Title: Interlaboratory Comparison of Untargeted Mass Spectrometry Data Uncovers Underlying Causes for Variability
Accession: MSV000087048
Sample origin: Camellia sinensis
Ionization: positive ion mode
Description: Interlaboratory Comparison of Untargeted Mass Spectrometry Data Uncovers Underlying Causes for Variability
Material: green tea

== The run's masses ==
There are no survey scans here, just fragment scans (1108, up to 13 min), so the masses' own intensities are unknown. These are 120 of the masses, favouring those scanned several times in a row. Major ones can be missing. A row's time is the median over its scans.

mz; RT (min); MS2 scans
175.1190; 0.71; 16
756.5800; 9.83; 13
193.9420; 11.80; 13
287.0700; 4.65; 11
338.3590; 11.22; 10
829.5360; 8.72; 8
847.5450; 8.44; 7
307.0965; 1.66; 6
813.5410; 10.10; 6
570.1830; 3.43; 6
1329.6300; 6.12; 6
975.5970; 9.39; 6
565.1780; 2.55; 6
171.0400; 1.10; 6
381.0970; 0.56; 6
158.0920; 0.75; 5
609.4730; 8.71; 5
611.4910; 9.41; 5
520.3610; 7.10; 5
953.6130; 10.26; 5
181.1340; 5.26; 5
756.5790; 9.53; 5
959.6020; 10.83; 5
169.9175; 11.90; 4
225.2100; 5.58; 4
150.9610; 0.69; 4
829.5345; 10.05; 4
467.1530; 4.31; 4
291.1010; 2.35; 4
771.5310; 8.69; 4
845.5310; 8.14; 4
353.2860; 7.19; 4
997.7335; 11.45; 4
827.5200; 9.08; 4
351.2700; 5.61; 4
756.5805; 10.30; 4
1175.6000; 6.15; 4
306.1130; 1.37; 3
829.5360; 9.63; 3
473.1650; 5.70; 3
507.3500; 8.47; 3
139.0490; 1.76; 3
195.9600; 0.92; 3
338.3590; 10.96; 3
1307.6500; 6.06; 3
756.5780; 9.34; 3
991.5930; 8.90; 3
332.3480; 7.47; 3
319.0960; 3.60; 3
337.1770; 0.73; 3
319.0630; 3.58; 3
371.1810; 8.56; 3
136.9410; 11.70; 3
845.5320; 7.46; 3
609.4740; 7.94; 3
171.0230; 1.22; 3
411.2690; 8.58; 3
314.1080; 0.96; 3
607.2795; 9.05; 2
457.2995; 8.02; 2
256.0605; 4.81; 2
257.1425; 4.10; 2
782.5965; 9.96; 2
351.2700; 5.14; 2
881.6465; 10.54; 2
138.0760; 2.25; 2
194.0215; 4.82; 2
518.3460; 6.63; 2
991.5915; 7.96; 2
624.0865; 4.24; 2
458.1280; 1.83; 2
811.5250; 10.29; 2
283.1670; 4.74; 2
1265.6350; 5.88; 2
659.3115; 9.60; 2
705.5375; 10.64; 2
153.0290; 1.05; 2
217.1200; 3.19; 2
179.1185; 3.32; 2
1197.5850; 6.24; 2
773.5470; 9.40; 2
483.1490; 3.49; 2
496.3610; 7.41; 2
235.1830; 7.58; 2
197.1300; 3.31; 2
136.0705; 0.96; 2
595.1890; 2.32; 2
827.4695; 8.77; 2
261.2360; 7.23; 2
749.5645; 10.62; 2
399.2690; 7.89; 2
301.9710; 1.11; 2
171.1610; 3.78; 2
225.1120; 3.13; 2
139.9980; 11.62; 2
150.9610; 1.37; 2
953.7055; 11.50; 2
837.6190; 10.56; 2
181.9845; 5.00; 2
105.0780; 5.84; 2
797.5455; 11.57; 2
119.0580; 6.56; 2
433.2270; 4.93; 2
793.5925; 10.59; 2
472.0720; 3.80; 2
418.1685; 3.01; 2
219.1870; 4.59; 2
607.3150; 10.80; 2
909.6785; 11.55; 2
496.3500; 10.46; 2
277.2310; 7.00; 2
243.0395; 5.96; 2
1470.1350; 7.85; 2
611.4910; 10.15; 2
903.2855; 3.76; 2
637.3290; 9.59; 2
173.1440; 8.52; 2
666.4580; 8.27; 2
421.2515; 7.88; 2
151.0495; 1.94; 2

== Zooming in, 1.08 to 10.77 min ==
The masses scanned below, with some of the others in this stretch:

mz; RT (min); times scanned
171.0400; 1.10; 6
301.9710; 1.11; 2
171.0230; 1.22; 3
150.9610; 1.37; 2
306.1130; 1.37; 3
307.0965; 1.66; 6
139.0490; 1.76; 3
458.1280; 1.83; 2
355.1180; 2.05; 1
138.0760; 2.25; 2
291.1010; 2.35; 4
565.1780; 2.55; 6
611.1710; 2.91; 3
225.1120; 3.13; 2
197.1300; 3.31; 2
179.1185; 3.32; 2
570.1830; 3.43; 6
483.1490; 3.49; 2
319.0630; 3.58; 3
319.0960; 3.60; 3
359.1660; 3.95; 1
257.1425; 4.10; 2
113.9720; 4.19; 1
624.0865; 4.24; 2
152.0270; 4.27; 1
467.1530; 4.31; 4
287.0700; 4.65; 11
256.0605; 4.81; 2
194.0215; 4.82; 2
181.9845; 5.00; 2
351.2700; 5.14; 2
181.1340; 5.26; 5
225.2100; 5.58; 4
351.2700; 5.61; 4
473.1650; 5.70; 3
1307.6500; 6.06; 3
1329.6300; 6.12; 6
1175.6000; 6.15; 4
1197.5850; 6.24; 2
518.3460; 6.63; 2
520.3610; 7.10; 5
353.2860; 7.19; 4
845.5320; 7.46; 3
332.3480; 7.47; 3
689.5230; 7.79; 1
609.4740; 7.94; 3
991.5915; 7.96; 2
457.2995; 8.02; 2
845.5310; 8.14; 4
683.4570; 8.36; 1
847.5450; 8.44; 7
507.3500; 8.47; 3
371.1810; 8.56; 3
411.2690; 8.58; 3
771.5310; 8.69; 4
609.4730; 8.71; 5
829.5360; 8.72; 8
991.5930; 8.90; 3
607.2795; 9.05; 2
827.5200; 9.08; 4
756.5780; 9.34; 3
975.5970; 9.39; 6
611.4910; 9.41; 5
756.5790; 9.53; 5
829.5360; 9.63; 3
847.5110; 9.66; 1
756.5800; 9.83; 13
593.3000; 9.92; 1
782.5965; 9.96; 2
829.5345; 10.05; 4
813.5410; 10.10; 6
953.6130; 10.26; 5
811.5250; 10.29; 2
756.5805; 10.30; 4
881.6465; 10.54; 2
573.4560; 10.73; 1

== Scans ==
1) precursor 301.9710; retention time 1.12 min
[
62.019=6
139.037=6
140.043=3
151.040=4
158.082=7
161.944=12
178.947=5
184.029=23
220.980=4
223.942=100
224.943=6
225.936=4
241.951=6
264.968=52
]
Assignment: Likely inorganic or metal-containing ion.

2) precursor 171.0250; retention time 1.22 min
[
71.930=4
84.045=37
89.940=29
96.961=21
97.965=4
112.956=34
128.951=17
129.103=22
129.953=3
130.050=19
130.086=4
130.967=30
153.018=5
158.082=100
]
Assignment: Likely inorganic or metal-containing ion.

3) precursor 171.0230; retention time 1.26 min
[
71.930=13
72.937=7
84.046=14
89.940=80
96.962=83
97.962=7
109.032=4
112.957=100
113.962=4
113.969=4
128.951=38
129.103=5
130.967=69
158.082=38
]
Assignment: Likely inorganic or metal-containing ion.

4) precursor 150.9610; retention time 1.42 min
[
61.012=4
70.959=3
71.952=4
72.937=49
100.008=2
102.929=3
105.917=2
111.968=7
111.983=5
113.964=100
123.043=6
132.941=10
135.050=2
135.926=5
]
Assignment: Likely inorganic or metal-containing ion.

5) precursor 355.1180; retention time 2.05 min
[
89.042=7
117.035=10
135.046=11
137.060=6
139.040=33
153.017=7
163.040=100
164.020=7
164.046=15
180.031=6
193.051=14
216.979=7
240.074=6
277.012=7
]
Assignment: Ion formula probably C20H19O6+. A better scan would help confirm this.
Assigned peaks:
- 163.040 C9H7O3+
- 153.017 C7H5O4+
- 139.040 C7H7O3+
- 137.060 C8H9O2+
- 135.046 C8H7O2+
- 117.035 C8H5O+

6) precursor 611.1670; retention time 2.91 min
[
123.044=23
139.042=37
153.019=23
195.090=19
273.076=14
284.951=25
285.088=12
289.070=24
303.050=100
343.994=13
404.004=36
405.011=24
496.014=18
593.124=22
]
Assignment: Ion formula probably C27H31O16+. A better scan would help confirm this.
Assigned peaks:
- 405.011 C17H9O12+
- 303.050 C15H11O7+
- 289.070 C15H13O6+
- 273.076 C15H13O5+
- 153.019 C7H5O4+
- 123.044 C7H7O2+

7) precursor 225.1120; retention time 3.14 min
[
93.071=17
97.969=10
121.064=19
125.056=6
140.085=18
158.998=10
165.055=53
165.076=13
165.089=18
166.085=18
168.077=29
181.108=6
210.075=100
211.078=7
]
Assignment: Ion formula probably C12H17O4+. A better scan would help confirm this.

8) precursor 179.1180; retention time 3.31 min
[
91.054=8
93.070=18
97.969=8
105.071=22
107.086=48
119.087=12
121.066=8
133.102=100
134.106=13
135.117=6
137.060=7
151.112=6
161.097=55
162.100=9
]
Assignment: Ion formula C10H15N2O+; adduct and structure open.

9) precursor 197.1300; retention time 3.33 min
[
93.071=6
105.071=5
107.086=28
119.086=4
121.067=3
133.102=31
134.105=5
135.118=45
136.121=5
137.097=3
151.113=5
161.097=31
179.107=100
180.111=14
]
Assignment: Ion formula probably C10H17N2O2+.

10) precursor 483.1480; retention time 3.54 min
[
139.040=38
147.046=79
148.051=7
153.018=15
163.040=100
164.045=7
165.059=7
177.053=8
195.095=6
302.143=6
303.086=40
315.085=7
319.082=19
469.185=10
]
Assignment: Ion C22H27O12+, likely [M+H]+ of C22H26O12; structure open. Likely class: Flavonoids. A better scan would help confirm this.
Assigned peaks:
- 319.082 C16H15O7+
- 315.085 C17H15O6+
- 303.086 C16H15O6+
- 177.053 C10H9O3+
- 163.040 C9H7O3+
- 153.018 C7H5O4+
- 139.040 C7H7O3+

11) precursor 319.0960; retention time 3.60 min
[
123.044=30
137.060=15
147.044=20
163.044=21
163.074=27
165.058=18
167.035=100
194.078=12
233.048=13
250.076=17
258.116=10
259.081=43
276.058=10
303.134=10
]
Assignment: Ion formula probably C20H15O4+.
Assigned peaks:
- 167.035 C8H7O4+
- 147.044 C9H7O2+
- 137.060 C8H9O2+
- 123.044 C7H7O2+

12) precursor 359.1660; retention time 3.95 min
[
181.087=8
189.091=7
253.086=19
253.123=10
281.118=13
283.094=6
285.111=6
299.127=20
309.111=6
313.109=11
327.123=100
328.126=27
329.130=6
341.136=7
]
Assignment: Likely metal adduct ion.

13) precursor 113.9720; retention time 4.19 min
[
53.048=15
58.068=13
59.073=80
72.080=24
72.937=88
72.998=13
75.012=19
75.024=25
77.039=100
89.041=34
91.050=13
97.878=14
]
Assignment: Likely inorganic or metal-containing ion. A better scan would help confirm this.

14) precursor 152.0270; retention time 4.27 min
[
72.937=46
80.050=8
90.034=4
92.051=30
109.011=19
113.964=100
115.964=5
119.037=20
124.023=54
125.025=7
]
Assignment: Likely inorganic or metal-containing ion.

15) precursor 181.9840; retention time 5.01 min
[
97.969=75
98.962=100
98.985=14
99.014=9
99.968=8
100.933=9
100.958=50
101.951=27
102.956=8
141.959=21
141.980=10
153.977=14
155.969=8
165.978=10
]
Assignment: Likely inorganic or metal-containing ion.

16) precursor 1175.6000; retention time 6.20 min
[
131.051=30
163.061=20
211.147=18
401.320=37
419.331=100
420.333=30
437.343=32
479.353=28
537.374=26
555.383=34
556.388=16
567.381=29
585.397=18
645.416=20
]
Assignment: Ion C61H91O22+, likely [M+H]+ of C61H90O22; structure open. Likely class: Prenol lipids.
Assigned peaks:
- 419.331 C30H43O+
- 401.320 C30H41+
- 211.147 C16H19+
- 163.061 C6H11O5+
- 131.051 C9H7O+

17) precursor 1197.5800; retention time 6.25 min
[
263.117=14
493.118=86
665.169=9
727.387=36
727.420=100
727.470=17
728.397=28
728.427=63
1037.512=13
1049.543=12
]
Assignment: Ion C61H90NaO22+, likely [M+Na]+ of C61H90O22; structure open. This ion alone may not settle the call.

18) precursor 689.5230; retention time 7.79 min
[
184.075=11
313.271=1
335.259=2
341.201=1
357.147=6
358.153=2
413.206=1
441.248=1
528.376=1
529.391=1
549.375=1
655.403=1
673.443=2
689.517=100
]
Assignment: Ion formula probably C37H74N2O7P+. A better scan would help confirm this.
Assigned peaks:
- 689.517 precursor
- 313.271 C19H37O3+

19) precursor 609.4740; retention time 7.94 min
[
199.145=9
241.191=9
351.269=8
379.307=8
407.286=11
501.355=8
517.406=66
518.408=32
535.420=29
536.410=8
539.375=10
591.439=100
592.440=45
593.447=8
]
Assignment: Likely siloxane background ion. A better scan would help confirm this.

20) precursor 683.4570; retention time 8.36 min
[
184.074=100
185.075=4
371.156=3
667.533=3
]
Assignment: Likely siloxane background ion. A better scan would help confirm this.

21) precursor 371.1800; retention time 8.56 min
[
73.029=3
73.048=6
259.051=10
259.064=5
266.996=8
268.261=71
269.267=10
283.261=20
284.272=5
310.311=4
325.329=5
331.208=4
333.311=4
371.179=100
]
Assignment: Likely siloxane background ion. A better scan would help confirm this.

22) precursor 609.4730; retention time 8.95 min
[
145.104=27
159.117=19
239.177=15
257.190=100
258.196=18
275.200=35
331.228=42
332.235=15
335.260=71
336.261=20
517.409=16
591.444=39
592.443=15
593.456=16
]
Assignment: Likely siloxane background ion. A better scan would help confirm this.

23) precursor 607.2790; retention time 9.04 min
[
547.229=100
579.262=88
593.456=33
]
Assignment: Likely siloxane background ion. A better scan would help confirm this.

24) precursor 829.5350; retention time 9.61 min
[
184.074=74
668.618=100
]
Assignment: Likely siloxane background ion. A better scan would help confirm this.

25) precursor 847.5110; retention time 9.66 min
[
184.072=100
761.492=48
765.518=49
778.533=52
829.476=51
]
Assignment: Likely siloxane background ion. A better scan would help confirm this.

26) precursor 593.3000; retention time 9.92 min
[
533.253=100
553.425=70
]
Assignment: Likely siloxane background ion. A better scan would help confirm this.

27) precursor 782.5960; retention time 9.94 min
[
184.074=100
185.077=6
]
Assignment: Ion formula probably C45H83NO7P+.

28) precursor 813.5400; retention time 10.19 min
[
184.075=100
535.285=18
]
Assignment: Likely siloxane background ion. A better scan would help confirm this.

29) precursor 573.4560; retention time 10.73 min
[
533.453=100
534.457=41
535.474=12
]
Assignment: Likely siloxane background ion. A better scan would help confirm this.

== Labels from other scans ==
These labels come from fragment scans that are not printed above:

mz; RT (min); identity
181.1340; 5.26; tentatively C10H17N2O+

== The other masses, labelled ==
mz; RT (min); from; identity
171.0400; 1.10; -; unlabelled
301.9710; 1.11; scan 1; probably an inorganic or metal-containing ion
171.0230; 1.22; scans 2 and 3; probably an inorganic or metal-containing ion
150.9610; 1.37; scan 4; probably an inorganic or metal-containing ion
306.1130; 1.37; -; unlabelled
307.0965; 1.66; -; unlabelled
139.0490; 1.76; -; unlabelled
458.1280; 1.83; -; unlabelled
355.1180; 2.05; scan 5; tentatively C20H19O6+
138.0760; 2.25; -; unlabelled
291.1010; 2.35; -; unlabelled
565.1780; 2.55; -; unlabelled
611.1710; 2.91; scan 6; tentatively C27H31O16+
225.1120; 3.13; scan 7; tentatively C12H17O4+
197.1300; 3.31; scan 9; tentatively C10H17N2O2+
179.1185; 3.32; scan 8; probably C10H15N2O+
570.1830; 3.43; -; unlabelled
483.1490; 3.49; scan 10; probably C22H26O12 [M+H]+
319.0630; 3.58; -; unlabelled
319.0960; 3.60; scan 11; tentatively C20H15O4+
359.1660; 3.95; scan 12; probably a metal adduct ion
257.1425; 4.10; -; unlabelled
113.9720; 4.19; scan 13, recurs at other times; probably an inorganic or metal-containing ion (perhaps background, or a peak's tail)
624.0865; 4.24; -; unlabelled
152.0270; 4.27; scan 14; probably an inorganic or metal-containing ion
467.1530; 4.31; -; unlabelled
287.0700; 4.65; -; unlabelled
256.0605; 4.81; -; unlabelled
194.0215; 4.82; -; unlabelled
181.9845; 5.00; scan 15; probably an inorganic or metal-containing ion
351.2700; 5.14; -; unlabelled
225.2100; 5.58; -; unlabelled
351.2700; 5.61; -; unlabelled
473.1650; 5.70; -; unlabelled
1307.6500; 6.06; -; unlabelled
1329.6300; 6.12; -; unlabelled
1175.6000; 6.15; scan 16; probably C61H90O22 [M+H]+
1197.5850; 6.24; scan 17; probably C61H90O22 [M+Na]+
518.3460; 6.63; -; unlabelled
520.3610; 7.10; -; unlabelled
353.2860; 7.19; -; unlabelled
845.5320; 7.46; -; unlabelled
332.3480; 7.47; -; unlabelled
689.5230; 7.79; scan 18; tentatively C37H74N2O7P+
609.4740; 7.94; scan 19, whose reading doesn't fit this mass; unlabelled
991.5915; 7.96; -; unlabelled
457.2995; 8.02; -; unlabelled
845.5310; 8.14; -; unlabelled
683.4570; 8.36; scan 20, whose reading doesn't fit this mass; likely an ethoxylated polymer, in a series 44.026 Da apart in neutral mass
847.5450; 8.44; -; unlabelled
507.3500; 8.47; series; likely an ethoxylated polymer, in a series 44.026 Da apart in neutral mass
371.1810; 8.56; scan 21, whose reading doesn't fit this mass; unlabelled
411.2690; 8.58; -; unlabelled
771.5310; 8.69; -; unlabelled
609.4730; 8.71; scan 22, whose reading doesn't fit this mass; unlabelled
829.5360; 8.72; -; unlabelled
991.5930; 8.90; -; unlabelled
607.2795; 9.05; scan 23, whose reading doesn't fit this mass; unlabelled
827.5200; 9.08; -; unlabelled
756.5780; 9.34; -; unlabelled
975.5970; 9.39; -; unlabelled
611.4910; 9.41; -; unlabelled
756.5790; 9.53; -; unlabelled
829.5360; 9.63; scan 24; probably a siloxane background ion
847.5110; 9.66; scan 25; probably a siloxane background ion
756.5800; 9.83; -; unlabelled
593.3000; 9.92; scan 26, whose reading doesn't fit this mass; unlabelled
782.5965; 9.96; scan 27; perhaps an isotope peak of C45H83NO7P+
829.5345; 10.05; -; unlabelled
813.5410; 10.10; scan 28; probably a siloxane background ion
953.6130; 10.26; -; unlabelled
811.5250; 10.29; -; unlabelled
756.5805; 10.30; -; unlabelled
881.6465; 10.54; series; likely an ethoxylated polymer, in a series 44.026 Da apart in neutral mass
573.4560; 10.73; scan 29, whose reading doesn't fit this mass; likely an ethoxylated polymer, in a series 44.026 Da apart in neutral mass